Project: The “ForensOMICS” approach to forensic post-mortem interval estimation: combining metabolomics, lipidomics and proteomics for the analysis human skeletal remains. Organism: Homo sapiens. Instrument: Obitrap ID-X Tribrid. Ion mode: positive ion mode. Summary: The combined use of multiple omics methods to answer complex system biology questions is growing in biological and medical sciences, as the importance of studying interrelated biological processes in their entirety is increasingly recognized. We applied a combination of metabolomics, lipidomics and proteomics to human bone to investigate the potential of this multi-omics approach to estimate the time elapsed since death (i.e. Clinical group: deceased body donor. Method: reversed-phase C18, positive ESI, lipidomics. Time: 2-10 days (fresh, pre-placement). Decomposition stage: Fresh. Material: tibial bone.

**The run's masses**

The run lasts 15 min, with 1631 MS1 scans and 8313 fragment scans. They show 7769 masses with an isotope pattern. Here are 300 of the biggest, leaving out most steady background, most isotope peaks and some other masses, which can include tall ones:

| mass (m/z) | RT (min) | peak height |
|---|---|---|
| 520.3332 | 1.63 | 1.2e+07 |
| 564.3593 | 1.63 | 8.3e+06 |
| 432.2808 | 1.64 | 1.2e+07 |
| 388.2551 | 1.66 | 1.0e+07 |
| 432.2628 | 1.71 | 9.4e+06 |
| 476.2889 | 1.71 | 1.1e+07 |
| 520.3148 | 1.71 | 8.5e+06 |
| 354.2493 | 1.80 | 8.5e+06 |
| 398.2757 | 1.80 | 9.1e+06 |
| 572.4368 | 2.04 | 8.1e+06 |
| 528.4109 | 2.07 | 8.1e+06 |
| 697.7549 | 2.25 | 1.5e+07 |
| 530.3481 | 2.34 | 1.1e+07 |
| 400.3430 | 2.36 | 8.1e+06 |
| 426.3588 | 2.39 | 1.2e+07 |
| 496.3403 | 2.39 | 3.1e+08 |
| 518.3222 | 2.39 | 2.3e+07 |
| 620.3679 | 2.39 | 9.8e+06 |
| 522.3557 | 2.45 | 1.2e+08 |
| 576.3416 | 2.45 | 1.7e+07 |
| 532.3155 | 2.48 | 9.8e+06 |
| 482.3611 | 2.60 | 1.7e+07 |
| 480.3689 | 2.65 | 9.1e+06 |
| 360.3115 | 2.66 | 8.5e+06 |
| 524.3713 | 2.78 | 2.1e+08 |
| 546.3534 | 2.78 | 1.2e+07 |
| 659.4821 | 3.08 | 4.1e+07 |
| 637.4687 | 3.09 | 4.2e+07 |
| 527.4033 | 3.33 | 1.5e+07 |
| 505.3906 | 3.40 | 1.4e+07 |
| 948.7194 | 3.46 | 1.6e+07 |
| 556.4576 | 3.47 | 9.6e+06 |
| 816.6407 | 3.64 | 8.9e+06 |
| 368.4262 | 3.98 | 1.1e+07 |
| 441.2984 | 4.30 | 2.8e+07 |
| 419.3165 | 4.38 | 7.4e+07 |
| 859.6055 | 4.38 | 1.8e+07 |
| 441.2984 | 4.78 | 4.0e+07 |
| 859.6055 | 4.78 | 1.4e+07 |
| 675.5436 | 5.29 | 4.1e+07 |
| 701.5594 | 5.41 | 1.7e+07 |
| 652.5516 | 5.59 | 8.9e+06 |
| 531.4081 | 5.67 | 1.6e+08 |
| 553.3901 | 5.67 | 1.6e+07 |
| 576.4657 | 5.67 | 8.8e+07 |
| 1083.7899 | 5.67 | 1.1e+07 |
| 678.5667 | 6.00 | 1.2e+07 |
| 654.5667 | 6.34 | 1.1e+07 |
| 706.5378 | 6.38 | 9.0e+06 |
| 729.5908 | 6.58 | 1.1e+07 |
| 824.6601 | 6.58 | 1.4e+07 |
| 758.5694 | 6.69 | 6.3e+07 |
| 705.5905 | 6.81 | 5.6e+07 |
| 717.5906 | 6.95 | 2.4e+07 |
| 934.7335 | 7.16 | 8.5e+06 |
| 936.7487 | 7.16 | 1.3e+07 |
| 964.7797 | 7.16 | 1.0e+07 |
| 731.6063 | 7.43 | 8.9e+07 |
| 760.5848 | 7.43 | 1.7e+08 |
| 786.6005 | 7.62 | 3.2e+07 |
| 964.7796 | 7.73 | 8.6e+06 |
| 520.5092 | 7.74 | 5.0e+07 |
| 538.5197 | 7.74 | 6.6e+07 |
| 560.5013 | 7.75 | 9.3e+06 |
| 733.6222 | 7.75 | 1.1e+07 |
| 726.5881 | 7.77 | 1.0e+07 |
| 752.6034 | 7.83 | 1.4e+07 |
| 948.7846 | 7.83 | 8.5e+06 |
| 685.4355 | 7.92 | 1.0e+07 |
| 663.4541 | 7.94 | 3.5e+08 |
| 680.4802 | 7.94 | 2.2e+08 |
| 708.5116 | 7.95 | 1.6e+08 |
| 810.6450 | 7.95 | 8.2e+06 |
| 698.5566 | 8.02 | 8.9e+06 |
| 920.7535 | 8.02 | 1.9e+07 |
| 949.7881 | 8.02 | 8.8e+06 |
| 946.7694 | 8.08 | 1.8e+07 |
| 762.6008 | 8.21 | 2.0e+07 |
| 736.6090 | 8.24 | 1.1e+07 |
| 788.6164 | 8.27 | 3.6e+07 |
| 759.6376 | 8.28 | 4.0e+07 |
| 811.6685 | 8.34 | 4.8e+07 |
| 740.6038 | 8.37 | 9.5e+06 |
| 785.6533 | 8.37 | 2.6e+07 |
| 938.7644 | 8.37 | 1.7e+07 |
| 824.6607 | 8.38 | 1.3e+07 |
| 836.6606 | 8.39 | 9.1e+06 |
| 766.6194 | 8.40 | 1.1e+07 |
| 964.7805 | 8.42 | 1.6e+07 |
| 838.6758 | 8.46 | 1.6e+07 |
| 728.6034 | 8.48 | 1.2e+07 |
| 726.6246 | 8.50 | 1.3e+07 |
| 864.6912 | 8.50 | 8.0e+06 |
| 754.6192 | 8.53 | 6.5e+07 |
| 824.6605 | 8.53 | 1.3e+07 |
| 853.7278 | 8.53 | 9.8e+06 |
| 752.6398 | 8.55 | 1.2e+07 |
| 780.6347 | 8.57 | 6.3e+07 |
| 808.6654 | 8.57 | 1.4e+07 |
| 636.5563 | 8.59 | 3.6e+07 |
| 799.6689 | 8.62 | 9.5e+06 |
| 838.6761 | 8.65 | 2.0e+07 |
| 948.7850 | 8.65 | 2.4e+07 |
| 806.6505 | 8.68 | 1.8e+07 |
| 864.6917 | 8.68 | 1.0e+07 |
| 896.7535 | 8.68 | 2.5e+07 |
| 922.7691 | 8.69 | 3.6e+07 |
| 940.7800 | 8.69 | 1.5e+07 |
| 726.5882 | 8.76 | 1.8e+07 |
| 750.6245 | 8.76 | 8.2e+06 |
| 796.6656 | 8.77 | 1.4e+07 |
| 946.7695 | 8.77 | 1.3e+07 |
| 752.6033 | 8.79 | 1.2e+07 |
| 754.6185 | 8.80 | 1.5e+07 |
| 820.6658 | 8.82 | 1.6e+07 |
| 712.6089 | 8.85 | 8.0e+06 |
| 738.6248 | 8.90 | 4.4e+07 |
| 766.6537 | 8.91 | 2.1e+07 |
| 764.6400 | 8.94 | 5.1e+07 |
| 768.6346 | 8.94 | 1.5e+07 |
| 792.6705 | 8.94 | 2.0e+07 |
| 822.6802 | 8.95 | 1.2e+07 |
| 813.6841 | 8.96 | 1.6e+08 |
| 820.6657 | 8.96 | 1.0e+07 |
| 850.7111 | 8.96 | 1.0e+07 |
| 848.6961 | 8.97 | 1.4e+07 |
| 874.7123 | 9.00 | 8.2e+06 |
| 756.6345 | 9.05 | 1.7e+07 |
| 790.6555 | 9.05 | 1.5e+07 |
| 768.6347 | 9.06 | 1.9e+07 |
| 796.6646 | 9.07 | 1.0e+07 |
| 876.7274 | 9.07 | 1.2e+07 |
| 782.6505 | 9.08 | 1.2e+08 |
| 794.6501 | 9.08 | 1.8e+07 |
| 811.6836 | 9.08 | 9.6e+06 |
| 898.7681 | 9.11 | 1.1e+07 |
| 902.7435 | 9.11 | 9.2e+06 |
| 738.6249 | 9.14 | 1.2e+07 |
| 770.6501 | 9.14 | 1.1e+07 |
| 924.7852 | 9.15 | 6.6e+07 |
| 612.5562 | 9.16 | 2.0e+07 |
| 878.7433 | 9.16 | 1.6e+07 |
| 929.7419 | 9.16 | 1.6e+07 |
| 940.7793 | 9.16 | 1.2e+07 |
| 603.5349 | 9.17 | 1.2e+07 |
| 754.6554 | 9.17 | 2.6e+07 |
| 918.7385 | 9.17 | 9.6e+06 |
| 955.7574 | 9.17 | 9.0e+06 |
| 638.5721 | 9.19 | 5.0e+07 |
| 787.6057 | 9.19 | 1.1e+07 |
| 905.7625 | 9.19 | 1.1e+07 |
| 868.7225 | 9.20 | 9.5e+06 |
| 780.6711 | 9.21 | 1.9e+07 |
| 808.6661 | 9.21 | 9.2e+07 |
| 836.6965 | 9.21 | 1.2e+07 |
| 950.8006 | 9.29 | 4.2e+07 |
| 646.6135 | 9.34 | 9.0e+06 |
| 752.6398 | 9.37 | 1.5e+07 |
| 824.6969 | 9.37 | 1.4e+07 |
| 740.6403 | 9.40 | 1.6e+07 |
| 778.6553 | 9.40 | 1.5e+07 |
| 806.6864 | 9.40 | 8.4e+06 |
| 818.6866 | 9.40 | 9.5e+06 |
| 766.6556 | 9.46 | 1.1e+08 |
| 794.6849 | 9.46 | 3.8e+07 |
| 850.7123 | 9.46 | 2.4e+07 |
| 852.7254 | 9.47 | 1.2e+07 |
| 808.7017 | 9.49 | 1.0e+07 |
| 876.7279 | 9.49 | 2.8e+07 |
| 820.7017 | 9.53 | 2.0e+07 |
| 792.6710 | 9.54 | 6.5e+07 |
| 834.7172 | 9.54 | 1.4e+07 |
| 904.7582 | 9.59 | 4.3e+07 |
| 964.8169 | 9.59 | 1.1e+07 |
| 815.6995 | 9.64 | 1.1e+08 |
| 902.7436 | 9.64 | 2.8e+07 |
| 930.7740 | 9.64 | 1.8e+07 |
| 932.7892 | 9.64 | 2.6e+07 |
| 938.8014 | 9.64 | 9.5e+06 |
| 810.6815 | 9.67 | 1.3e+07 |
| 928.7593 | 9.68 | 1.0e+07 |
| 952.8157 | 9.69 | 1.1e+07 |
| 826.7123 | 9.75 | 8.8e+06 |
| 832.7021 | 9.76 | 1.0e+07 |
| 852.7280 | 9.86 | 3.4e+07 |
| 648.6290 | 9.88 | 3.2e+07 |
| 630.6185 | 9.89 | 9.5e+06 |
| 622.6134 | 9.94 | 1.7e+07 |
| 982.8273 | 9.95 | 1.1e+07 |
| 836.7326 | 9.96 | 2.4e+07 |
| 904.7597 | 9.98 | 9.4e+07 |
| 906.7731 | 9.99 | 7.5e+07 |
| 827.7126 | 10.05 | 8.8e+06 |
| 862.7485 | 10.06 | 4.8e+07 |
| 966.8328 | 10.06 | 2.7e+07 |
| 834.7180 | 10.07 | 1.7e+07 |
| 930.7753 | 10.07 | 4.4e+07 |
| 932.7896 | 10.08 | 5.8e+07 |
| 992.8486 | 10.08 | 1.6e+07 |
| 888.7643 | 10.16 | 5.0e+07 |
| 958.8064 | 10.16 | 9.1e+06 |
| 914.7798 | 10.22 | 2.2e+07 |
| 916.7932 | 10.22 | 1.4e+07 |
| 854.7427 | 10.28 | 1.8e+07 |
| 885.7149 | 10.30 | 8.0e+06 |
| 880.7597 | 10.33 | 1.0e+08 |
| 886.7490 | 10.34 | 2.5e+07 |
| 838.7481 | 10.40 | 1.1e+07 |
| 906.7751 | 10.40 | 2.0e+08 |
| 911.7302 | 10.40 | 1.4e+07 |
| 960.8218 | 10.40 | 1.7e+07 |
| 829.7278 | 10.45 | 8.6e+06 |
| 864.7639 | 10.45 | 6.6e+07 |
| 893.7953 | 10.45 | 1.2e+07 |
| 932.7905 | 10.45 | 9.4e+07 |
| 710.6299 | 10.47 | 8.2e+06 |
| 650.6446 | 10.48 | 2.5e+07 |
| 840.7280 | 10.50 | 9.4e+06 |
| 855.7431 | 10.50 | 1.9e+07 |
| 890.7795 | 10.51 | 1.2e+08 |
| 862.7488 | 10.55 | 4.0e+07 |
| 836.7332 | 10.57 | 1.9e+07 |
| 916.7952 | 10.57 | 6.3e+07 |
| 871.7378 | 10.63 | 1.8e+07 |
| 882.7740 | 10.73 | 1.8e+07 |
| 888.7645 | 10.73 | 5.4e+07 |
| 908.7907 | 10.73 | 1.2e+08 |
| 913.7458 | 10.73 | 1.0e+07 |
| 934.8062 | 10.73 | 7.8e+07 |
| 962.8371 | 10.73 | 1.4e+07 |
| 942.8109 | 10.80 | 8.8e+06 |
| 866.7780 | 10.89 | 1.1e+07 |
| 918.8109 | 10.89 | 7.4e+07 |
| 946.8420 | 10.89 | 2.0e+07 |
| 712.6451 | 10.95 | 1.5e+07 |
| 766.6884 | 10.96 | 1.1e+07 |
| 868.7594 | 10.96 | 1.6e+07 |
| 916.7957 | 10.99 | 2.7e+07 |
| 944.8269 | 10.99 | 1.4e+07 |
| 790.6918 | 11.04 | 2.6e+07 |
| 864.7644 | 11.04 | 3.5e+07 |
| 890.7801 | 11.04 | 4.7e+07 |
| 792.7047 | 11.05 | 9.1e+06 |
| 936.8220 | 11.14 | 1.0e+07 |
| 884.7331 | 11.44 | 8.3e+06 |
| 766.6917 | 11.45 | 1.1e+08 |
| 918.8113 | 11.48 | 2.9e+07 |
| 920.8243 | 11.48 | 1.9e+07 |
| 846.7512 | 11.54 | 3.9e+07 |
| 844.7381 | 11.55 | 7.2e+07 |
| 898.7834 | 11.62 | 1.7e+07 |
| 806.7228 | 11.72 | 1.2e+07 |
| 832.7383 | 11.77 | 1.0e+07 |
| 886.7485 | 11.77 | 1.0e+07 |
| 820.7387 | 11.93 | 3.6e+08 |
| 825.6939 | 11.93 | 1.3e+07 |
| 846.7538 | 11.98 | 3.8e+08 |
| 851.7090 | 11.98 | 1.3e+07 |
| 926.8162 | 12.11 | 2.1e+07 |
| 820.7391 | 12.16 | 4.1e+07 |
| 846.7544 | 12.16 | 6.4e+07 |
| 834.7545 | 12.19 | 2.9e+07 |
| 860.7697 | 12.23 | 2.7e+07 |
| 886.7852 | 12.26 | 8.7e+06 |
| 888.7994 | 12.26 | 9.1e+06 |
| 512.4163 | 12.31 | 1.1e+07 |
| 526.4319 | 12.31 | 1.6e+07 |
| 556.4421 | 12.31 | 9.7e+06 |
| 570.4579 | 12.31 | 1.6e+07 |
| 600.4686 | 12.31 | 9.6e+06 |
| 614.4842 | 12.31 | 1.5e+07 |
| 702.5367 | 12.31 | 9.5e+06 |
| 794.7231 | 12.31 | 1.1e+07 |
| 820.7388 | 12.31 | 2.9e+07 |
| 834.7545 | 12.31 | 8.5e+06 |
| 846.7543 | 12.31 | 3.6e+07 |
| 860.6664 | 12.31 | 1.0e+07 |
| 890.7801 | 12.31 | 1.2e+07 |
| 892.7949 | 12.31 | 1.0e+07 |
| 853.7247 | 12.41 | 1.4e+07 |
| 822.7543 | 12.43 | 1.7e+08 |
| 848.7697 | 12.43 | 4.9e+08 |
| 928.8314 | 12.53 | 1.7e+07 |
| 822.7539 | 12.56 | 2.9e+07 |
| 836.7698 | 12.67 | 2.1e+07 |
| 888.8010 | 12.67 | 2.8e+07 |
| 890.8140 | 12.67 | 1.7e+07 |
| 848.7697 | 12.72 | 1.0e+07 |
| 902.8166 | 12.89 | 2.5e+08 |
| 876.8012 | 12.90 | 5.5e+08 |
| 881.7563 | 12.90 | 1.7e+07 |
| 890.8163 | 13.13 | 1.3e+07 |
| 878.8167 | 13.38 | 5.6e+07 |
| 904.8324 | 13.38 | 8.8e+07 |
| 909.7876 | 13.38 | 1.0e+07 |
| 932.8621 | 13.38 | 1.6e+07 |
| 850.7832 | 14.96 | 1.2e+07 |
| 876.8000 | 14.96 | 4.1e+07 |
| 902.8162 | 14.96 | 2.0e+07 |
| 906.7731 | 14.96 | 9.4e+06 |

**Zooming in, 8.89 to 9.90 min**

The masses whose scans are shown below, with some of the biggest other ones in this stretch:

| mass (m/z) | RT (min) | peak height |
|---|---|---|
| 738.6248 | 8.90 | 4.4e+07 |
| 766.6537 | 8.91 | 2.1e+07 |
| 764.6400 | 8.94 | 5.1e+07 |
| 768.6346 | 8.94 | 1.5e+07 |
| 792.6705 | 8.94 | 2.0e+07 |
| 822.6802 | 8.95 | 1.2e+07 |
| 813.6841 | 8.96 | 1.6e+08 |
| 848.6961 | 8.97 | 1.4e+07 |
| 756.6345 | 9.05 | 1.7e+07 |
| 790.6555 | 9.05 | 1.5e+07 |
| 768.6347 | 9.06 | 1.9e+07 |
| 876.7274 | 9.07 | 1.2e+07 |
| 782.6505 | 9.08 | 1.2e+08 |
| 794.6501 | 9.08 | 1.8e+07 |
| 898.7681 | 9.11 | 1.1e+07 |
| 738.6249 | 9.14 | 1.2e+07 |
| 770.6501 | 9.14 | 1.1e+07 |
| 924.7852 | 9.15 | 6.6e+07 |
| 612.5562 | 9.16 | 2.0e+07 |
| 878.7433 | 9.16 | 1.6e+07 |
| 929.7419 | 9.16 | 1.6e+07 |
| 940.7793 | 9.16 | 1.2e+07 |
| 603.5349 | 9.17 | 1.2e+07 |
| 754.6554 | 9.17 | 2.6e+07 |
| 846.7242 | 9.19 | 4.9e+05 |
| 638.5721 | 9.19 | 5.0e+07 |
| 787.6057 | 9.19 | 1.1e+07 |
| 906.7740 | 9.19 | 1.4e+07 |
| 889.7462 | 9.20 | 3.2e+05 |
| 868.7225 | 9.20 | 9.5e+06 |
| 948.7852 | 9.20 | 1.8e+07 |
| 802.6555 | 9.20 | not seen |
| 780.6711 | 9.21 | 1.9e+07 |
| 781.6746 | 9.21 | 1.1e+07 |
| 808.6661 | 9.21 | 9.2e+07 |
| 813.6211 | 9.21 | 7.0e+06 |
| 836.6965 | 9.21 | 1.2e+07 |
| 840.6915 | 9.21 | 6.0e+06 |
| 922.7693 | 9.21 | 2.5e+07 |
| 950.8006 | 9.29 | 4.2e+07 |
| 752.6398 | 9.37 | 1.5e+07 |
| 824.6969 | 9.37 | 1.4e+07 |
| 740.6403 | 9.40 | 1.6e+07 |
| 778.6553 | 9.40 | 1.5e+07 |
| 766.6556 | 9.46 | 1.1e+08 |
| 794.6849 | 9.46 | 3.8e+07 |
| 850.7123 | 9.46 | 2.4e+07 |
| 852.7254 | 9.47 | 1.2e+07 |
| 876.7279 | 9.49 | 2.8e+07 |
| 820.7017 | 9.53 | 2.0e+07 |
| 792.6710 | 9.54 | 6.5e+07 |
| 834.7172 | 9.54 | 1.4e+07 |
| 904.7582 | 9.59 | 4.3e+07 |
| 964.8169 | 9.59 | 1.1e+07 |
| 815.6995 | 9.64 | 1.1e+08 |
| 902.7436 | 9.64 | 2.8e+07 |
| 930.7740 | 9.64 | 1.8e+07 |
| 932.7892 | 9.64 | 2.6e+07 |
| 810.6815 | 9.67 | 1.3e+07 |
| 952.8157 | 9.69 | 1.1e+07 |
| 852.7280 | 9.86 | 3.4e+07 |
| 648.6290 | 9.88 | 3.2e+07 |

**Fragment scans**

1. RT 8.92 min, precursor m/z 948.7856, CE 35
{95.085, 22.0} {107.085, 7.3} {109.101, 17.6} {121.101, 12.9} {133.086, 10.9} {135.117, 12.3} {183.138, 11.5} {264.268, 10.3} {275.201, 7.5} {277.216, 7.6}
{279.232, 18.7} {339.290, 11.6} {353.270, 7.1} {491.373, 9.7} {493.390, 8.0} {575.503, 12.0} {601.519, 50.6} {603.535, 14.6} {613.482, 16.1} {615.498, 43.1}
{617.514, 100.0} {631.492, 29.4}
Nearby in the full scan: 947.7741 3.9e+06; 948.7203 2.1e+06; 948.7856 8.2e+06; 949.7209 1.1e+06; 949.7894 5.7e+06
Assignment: Best ion formula, uncertain: C57H106NO9+. Another ion of the same compound would help confirm this. (p = 0.53).
Assigned peaks:
  631.492 C39H67O6+
  617.514 C39H69O5+
  615.498 C39H67O5+
  603.535 C39H71O4+
  601.519 C39H69O4+
  575.503 C37H67O4+
  493.390 C30H53O5+
  491.373 C30H51O5+
  353.270 C21H37O4+
  339.290 C21H39O3+
  279.232 C18H31O2+
  277.216 C18H29O2+
  275.201 C18H27O2+
  264.268 C18H34N+
  183.138 C11H19O2+
  135.117 C10H15+
  121.101 C9H13+
  109.101 C8H13+
  107.085 C8H11+
  95.085 C7H11+

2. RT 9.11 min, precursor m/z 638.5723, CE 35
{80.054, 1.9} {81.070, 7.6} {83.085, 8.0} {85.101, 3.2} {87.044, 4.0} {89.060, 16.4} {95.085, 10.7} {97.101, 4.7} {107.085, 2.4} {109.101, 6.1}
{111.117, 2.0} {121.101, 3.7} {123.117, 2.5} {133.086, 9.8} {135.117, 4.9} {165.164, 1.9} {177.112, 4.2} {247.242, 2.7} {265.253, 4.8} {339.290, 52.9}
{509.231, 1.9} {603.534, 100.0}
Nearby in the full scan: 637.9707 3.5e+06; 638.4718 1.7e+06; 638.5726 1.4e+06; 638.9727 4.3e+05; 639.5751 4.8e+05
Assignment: Best ion formula, uncertain: C39H76NO5+.
Assigned peaks:
  603.534 C39H71O4+ loss of H2O + NH3
  339.290 C21H39O3+
  265.253 C18H33O+
  135.117 C10H15+
  109.101 C8H13+
  97.101 C7H13+
  95.085 C7H11+
  83.085 C6H11+
  81.070 C6H9+

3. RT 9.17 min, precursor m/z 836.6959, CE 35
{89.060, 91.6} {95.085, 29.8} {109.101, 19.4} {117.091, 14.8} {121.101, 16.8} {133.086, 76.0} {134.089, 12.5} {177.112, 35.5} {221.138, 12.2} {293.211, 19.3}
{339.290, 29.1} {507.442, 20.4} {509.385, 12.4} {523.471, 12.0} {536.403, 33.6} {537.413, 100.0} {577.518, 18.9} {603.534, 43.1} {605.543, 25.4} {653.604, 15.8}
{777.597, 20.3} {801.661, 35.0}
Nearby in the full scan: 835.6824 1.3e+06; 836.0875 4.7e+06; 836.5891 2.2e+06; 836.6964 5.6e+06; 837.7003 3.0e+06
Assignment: Best ion formula, uncertain: C50H94NO8+. The spectrum may be mixed.
Assigned peaks:
  801.661 C50H89O7+ loss of H2O + NH3
  653.604 C41H81O5+
  603.534 C39H71O4+
  577.518 C37H69O4+
  537.413 C32H57O6+
  523.471 C33H63O4+
  509.385 C30H53O6+
  507.442 C32H59O4+
  339.290 C21H39O3+
  293.211 C18H29O3+
  121.101 C9H13+
  117.091 C6H13O2+
  109.101 C8H13+
  95.085 C7H11+

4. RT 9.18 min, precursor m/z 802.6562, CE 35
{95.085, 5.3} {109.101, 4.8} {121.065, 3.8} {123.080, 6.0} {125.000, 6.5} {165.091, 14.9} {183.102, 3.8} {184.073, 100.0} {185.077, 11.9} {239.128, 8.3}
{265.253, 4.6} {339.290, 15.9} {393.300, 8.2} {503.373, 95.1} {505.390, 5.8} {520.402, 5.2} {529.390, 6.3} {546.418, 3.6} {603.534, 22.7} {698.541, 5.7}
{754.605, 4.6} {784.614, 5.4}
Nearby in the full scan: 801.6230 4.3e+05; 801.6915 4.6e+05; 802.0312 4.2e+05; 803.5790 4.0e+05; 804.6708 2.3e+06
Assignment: Low-mass fragments fit 123.080 C8H11O+, 95.085 C7H11+. Formula: undetermined. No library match.

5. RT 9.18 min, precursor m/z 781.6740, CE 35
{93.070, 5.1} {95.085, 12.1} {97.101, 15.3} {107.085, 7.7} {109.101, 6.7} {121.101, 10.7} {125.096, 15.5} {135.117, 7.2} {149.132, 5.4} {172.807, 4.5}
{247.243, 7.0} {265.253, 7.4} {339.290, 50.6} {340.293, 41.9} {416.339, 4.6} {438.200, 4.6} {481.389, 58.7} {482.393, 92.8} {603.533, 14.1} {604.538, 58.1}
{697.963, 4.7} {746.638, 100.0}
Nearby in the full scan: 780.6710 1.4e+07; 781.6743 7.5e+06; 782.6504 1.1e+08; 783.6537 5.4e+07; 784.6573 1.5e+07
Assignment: Likely formula C47H86O7 ([M+NH4]+, ion C47H90NO7+). What was isolated is the M+1 isotope of that ion. (p = 0.91)

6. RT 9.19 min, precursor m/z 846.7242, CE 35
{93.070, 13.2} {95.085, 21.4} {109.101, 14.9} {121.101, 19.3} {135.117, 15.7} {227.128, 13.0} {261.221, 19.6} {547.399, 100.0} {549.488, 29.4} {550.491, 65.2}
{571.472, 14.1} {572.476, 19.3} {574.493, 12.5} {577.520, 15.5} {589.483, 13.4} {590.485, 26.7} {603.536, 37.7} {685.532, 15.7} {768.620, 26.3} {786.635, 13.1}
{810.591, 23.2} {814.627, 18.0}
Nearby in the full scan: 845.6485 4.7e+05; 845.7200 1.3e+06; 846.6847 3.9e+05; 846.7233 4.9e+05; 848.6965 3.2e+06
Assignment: Low-mass fragments fit 135.117 C10H15+, 121.101 C9H13+, 109.101 C8H13+, 95.085 C7H11+, 93.070 C7H9+. Formula: undetermined. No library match.

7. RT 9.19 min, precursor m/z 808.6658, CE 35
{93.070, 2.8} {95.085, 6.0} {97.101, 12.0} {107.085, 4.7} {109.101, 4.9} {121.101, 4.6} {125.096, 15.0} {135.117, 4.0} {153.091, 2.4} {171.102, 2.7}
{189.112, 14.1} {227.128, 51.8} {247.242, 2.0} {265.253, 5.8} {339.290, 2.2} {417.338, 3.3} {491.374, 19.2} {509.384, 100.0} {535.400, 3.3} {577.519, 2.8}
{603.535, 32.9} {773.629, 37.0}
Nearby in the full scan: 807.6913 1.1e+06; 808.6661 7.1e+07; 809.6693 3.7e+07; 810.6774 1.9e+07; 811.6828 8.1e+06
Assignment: Best ion formula, uncertain: C48H90NO8+.
Assigned peaks:
  773.629 C48H85O7+ loss of H2O + NH3
  603.535 C39H71O4+
  509.384 C30H53O6+
  491.374 C30H51O5+
  265.253 C18H33O+
  227.128 C12H19O4+
  189.112 C9H17O4+
  125.096 C8H13O+
  121.101 C9H13+
  109.101 C8H13+
  107.085 C8H11+
  97.101 C7H13+
  95.085 C7H11+

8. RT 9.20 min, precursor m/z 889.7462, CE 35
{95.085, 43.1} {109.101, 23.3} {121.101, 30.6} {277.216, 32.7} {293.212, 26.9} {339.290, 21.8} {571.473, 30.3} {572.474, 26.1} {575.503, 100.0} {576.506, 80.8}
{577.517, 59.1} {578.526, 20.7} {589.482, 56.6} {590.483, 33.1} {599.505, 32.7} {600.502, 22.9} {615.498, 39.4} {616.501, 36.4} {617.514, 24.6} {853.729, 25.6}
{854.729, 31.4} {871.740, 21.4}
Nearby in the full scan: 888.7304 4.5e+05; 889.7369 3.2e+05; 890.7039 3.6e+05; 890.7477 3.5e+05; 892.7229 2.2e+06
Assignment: Low-mass fragments fit 121.101 C9H13+, 109.101 C8H13+, 95.085 C7H11+. Formula: undetermined. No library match.

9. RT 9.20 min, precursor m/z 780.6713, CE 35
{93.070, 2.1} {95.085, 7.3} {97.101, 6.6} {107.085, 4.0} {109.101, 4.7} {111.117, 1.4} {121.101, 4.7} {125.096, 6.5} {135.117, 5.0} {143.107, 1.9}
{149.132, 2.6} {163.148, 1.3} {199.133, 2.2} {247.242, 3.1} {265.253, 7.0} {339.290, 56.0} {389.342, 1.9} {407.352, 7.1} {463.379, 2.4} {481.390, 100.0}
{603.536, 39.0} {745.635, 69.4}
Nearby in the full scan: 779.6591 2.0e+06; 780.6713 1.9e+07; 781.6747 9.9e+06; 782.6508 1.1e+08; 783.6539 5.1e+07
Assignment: Likely formula C47H86O7 ([M+NH4]+, ion C47H90NO7+). (p = 0.98). Class: Glycerolipids.
Assigned peaks:
  745.635 C47H85O6+ loss of H2O + NH3
  603.536 C39H71O4+
  481.390 C29H53O5+
  407.352 C26H47O3+
  339.290 C21H39O3+
  265.253 C18H33O+
  135.117 C10H15+
  125.096 C8H13O+
  121.101 C9H13+
  109.101 C8H13+
  97.101 C7H13+
  95.085 C7H11+

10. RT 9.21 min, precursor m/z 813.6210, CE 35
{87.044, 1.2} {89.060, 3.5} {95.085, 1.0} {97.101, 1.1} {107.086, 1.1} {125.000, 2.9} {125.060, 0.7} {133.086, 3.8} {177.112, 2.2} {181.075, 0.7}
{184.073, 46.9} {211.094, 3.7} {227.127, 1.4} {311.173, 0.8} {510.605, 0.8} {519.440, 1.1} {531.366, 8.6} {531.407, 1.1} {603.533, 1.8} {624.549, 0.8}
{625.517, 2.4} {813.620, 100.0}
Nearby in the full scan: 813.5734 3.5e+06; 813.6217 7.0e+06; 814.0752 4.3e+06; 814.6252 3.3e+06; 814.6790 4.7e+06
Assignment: Low-mass fragments fit 89.060 C4H9O2+. Formula: undetermined. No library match. The spectrum may be mixed.

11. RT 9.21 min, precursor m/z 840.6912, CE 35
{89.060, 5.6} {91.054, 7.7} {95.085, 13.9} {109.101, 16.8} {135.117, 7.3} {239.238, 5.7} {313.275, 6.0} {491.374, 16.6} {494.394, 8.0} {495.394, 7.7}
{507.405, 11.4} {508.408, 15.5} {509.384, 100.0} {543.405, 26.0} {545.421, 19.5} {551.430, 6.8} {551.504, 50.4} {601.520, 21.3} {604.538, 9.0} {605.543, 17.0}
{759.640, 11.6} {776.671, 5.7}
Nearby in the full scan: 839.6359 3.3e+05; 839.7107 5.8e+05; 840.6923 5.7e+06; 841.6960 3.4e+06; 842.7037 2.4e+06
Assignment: Low-mass fragments fit 135.117 C10H15+, 109.101 C8H13+, 95.085 C7H11+, 91.054 C7H7+, 89.060 C4H9O2+. Formula: undetermined. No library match.

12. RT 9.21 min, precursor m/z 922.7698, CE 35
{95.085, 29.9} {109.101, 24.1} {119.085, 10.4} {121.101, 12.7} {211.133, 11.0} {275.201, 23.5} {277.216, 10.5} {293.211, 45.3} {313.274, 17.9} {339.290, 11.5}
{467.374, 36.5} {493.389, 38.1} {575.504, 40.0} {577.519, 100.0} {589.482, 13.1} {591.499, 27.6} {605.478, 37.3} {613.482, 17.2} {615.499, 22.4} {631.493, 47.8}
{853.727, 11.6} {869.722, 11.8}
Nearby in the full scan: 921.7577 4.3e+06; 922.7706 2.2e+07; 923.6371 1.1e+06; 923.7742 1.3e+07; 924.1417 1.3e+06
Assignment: Likely formula C55H100O9 ([M+NH4]+, ion C55H104NO9+). (p = 0.80). Class: Glycerolipids.
Assigned peaks:
  869.722 C55H97O7+ loss of 2 H2O + NH3
  605.478 C37H65O6+
  591.499 C37H67O5+
  589.482 C37H65O5+
  577.519 C37H69O4+
  575.504 C37H67O4+
  493.389 C30H53O5+
  467.374 C28H51O5+
  339.290 C21H39O3+
  313.274 C19H37O3+
  293.211 C18H29O3+
  277.216 C18H29O2+
  275.201 C18H27O2+
  211.133 C12H19O3+
  121.101 C9H13+
  119.085 C9H11+
  109.101 C8H13+
  95.085 C7H11+

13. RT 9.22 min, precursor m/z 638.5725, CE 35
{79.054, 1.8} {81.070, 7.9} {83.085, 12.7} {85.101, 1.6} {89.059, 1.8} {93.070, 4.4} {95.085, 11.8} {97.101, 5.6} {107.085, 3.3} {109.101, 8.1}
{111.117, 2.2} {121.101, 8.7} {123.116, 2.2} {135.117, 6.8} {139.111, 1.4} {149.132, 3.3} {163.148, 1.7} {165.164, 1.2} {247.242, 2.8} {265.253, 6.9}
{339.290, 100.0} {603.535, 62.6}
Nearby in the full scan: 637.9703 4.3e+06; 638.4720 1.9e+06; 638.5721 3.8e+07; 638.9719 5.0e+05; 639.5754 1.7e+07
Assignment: diacylglycerol; DG 18:1_18:1; C39H72O5; [M+NH4]+.
Assigned peaks:
  603.535 C39H71O4+ loss of H2O + NH3
  339.290 C21H39O3+
  265.253 C18H33O+
  135.117 C10H15+
  121.101 C9H13+
  109.101 C8H13+
  97.101 C7H13+
  95.085 C7H11+
  93.070 C7H9+
  83.085 C6H11+
  81.070 C6H9+

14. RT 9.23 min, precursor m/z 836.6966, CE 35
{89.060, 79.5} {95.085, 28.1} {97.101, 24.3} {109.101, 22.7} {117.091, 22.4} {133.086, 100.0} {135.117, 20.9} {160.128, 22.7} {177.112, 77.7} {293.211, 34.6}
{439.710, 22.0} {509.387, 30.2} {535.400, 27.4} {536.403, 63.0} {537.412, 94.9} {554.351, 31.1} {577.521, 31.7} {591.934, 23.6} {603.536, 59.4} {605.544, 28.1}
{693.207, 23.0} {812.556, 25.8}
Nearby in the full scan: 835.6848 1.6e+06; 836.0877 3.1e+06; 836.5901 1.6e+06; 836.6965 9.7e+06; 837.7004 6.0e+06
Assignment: Best ion formula, uncertain: C50H94NO8+.
Assigned peaks:
  603.536 C39H71O4+
  537.412 C32H57O6+
  535.400 C32H55O6+
  293.211 C18H29O3+
  135.117 C10H15+
  117.091 C6H13O2+
  109.101 C8H13+
  97.101 C7H13+
  95.085 C7H11+

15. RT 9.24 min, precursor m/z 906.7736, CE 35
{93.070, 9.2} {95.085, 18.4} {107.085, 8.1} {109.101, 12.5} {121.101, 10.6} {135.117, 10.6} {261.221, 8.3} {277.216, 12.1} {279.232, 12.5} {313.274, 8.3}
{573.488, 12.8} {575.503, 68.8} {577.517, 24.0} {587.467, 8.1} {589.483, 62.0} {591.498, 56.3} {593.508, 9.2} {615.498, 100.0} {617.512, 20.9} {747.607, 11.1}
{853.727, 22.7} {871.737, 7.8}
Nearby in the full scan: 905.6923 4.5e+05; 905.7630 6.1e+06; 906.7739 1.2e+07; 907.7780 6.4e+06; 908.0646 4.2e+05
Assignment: Best ion formula, uncertain: C55H104NO8+. (p = 0.89).
Assigned peaks:
  871.737 C55H99O7+ loss of H2O + NH3
  853.727 C55H97O6+ loss of 2 H2O + NH3
  617.512 C39H69O5+
  591.498 C37H67O5+
  589.483 C37H65O5+
  577.517 C37H69O4+
  575.503 C37H67O4+
  573.488 C37H65O4+
  313.274 C19H37O3+
  279.232 C18H31O2+
  277.216 C18H29O2+
  261.221 C18H29O+
  135.117 C10H15+
  121.101 C9H13+
  109.101 C8H13+
  107.085 C8H11+
  95.085 C7H11+
  93.070 C7H9+

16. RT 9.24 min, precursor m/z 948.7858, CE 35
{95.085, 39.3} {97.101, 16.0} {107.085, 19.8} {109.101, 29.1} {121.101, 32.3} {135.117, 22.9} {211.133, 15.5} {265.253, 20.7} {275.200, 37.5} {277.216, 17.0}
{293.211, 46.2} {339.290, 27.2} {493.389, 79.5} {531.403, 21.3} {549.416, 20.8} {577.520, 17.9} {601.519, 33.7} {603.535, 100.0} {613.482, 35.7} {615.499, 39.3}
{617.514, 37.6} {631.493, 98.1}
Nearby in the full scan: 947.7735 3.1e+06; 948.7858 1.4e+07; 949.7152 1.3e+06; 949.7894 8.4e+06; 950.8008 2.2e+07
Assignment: Best ion formula, uncertain: C57H106NO9+.
Assigned peaks:
  631.493 C39H67O6+
  617.514 C39H69O5+
  615.499 C39H67O5+
  603.535 C39H71O4+
  601.519 C39H69O4+
  577.520 C37H69O4+
  549.416 C33H57O6+
  531.403 C33H55O5+
  493.389 C30H53O5+
  339.290 C21H39O3+
  293.211 C18H29O3+
  277.216 C18H29O2+
  275.200 C18H27O2+
  265.253 C18H33O+
  211.133 C12H19O3+
  135.117 C10H15+
  121.101 C9H13+
  109.101 C8H13+
  107.085 C8H11+
  97.101 C7H13+
  95.085 C7H11+

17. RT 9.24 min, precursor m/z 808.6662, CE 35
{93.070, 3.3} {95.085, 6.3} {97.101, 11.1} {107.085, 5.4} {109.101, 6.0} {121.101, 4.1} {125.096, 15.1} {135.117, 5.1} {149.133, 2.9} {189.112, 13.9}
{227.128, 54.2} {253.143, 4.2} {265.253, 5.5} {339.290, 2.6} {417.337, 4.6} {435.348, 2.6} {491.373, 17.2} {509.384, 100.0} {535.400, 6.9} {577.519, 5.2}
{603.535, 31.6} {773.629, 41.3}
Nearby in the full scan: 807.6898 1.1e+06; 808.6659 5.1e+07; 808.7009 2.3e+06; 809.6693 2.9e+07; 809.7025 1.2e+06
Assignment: Best ion formula, uncertain: C48H90NO8+.
Assigned peaks:
  773.629 C48H85O7+ loss of H2O + NH3
  603.535 C39H71O4+
  577.519 C37H69O4+
  535.400 C32H55O6+
  509.384 C30H53O6+
  491.373 C30H51O5+
  417.337 C27H45O3+
  265.253 C18H33O+
  253.143 C14H21O4+
  227.128 C12H19O4+
  189.112 C9H17O4+
  135.117 C10H15+
  125.096 C8H13O+
  121.101 C9H13+
  109.101 C8H13+
  107.085 C8H11+
  97.101 C7H13+
  95.085 C7H11+

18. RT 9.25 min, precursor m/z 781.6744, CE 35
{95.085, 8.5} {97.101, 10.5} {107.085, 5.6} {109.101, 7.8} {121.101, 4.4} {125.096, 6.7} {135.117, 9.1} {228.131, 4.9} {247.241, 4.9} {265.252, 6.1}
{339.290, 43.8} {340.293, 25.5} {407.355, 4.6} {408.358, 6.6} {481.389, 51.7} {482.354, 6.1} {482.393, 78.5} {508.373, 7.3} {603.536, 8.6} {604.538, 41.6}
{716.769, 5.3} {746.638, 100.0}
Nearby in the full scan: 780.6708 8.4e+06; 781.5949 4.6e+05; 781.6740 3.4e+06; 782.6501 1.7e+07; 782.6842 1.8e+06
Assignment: Likely formula C47H86O7 ([M+NH4]+, ion C47H90NO7+). (p = 0.92) Class: Glycerolipids. What was isolated is the M+1 isotope of that ion.

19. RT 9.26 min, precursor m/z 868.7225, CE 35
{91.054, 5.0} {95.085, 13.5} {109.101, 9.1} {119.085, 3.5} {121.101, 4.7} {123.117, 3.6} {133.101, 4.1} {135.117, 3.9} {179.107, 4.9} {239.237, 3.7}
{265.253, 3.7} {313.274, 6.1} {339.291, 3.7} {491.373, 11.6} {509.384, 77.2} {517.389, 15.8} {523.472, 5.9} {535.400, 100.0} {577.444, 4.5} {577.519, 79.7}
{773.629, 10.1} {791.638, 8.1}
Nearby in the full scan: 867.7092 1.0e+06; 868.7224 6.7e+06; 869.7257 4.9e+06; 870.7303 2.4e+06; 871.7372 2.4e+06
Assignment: Low-mass fragments fit 109.101 C8H13+, 95.085 C7H11+. Formula: undetermined. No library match.

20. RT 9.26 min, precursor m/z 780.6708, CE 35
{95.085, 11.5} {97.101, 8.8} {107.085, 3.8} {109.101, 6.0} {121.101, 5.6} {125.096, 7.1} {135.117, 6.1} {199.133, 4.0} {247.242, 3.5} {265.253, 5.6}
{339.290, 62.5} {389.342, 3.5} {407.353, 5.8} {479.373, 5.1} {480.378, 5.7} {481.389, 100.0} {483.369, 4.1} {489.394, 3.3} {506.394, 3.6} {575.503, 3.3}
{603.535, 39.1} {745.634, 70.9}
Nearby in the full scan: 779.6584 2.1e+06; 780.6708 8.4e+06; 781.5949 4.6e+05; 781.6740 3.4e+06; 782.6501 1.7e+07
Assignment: Likely formula C47H86O7 ([M+NH4]+, ion C47H90NO7+). (p = 0.96). Class: Glycerolipids.
Assigned peaks:
  745.634 C47H85O6+ loss of H2O + NH3
  603.535 C39H71O4+
  483.369 C28H51O6+
  481.389 C29H53O5+
  479.373 C29H51O5+
  407.353 C26H47O3+
  339.290 C21H39O3+
  265.253 C18H33O+
  135.117 C10H15+
  125.096 C8H13O+
  121.101 C9H13+
  109.101 C8H13+
  97.101 C7H13+
  95.085 C7H11+

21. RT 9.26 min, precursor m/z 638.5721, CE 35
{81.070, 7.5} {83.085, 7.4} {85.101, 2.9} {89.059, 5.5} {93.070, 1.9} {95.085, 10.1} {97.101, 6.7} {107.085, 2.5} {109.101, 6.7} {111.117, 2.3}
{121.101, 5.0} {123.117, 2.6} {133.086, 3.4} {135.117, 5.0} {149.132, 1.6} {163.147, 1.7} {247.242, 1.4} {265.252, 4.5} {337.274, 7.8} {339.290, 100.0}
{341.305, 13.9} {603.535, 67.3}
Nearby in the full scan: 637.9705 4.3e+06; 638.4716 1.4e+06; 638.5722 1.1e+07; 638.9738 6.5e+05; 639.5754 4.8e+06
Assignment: [M+NH4]+ of DG 18:1_18:1, C39H72O5 (rule-based lipid annotation).
Assigned peaks:
  603.535 C39H71O4+ loss of H2O + NH3
  341.305 C21H41O3+
  339.290 C21H39O3+
  337.274 C21H37O3+
  265.252 C18H33O+
  135.117 C10H15+
  121.101 C9H13+
  109.101 C8H13+
  97.101 C7H13+
  95.085 C7H11+
  83.085 C6H11+
  81.070 C6H9+

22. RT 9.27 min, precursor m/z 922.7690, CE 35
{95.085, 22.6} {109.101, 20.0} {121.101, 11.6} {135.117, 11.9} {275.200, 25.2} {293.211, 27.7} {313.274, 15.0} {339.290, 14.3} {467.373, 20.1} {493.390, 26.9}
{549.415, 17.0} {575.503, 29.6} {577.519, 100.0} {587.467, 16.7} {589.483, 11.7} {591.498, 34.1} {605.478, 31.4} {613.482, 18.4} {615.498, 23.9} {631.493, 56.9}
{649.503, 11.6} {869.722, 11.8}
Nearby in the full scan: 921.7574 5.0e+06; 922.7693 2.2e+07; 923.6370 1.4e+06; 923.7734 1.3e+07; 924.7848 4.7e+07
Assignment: Likely formula C55H100O9 ([M+NH4]+, ion C55H104NO9+). (p = 0.80). Class: Glycerolipids.
Assigned peaks:
  869.722 C55H97O7+ loss of 2 H2O + NH3
  649.503 C39H69O7+
  605.478 C37H65O6+
  591.498 C37H67O5+
  589.483 C37H65O5+
  577.519 C37H69O4+
  575.503 C37H67O4+
  549.415 C33H57O6+
  493.390 C30H53O5+
  467.373 C28H51O5+
  339.290 C21H39O3+
  313.274 C19H37O3+
  293.211 C18H29O3+
  275.200 C18H27O2+
  135.117 C10H15+
  121.101 C9H13+
  109.101 C8H13+
  95.085 C7H11+

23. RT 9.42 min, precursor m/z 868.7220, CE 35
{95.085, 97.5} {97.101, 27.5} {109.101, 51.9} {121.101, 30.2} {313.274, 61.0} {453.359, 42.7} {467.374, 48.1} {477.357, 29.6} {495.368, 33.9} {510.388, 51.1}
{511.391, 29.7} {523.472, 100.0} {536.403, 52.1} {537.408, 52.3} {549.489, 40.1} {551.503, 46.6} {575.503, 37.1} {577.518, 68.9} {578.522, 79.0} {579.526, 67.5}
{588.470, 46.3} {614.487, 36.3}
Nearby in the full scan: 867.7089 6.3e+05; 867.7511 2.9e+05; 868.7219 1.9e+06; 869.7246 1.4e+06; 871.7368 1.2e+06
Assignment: Low-mass fragments fit 121.101 C9H13+, 109.101 C8H13+, 97.101 C7H13+, 95.085 C7H11+. Formula: undetermined. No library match.

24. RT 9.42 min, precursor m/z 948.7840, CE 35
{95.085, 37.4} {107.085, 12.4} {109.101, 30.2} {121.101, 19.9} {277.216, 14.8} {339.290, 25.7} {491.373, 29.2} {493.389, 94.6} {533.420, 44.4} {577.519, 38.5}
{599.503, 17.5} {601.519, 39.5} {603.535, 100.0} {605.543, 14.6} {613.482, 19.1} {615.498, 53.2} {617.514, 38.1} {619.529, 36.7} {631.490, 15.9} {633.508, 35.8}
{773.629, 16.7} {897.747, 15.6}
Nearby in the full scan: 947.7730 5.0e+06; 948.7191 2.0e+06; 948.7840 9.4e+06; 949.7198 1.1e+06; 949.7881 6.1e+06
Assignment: Low-mass fragments fit 121.101 C9H13+, 109.101 C8H13+, 107.085 C8H11+, 95.085 C7H11+. Formula: undetermined. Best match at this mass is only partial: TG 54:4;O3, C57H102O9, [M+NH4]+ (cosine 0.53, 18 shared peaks).

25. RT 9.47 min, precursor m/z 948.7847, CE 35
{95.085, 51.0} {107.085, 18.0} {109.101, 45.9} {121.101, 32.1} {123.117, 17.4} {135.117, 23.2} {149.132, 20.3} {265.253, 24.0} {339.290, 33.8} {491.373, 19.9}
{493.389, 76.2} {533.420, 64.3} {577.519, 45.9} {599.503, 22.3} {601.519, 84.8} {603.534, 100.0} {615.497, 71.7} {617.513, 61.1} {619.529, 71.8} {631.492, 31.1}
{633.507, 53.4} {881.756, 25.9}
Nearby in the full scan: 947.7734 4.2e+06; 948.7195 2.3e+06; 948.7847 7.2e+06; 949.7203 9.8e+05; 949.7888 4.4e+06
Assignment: Low-mass fragments fit 149.132 C11H17+, 135.117 C10H15+, 123.117 C9H15+, 121.101 C9H13+, 109.101 C8H13+, 107.085 C8H11+, 95.085 C7H11+. Formula: undetermined. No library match.

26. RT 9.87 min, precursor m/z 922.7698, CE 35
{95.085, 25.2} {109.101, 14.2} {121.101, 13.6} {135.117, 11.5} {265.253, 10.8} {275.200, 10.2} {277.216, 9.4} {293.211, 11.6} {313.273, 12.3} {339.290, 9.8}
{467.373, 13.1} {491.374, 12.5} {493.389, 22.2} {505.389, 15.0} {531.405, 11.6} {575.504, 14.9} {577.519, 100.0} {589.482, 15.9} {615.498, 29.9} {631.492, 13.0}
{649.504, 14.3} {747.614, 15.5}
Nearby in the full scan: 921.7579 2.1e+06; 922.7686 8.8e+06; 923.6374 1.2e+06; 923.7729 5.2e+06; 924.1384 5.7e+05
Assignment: Likely formula C55H100O9 ([M+NH4]+, ion C55H104NO9+). (p = 0.81). Class: Glycerolipids.
Assigned peaks:
  747.614 C46H83O7+
  649.504 C39H69O7+
  589.482 C37H65O5+
  577.519 C37H69O4+
  575.504 C37H67O4+
  505.389 C31H53O5+
  493.389 C30H53O5+
  491.374 C30H51O5+
  467.373 C28H51O5+
  339.290 C21H39O3+
  313.273 C19H37O3+
  293.211 C18H29O3+
  277.216 C18H29O2+
  275.200 C18H27O2+
  265.253 C18H33O+
  135.117 C10H15+
  121.101 C9H13+
  109.101 C8H13+
  95.085 C7H11+

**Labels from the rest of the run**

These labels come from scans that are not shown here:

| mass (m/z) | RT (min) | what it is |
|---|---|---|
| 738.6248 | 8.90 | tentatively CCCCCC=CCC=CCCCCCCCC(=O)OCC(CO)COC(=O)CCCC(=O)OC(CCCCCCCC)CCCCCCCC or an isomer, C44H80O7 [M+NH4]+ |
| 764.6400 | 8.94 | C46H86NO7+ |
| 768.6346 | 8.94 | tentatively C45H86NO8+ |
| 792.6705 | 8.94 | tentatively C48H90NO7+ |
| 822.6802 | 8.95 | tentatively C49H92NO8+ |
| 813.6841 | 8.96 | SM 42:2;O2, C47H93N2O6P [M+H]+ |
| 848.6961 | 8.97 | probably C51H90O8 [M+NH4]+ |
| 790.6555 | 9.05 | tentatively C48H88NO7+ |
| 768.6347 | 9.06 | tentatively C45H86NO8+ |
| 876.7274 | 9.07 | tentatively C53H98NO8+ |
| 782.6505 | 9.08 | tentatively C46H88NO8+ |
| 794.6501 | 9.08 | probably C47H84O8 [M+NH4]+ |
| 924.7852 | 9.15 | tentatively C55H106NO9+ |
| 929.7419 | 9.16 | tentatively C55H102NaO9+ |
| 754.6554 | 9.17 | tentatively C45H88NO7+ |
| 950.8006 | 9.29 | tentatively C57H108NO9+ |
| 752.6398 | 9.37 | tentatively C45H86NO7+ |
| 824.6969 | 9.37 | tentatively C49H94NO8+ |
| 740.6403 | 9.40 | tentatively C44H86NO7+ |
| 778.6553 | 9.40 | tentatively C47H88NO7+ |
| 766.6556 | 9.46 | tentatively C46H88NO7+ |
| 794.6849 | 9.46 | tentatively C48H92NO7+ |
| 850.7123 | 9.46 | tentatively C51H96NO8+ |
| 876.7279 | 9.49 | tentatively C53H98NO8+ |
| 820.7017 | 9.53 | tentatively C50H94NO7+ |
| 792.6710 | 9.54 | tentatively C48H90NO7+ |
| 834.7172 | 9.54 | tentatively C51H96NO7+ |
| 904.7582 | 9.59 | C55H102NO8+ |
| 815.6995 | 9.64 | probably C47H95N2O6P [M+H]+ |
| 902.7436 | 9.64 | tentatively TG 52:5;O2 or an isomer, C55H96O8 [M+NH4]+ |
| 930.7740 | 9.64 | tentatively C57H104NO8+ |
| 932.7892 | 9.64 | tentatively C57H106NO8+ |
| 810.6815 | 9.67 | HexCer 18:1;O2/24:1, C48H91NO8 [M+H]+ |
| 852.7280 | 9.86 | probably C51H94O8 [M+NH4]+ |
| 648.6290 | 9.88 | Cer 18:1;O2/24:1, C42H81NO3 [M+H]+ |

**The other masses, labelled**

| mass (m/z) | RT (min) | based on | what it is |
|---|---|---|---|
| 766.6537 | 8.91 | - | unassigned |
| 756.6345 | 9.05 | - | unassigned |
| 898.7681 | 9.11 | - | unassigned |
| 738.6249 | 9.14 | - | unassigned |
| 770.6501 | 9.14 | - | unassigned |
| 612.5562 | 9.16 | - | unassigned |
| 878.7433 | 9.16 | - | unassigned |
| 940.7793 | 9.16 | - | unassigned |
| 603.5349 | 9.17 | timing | probably [M+H-H2O]+ of the molecule that gives 638.5721 (DG 18:1_18:1) |
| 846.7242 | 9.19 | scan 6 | unassigned |
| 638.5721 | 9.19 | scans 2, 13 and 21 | DG 18:1_18:1, C39H72O5 [M+NH4]+ |
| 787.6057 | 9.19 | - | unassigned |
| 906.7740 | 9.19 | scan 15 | tentatively C55H104NO8+ |
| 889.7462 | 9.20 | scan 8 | unassigned |
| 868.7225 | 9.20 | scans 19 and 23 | unassigned |
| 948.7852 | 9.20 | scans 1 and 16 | tentatively C57H106NO9+ |
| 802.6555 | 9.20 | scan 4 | unassigned |
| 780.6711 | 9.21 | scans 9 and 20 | probably C47H86O7 [M+NH4]+ |
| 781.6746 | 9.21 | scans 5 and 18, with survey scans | probably an isotope peak of 780.6711 |
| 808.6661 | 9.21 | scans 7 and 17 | tentatively C48H90NO8+ |
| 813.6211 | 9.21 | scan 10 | unassigned |
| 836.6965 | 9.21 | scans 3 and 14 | tentatively C50H94NO8+ (the spectrum may be mixed) |
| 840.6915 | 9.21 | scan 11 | unassigned |
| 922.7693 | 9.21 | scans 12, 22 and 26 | probably C55H100O9 [M+NH4]+ |
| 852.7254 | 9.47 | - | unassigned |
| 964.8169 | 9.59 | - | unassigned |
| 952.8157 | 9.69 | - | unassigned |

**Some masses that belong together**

- At 9.19 min, 2 masses probably come from one molecule, DG 18:1_18:1 (C39H72O5): 638.5721 [M+NH4]+ and 603.5349 [M+H-H2O]+.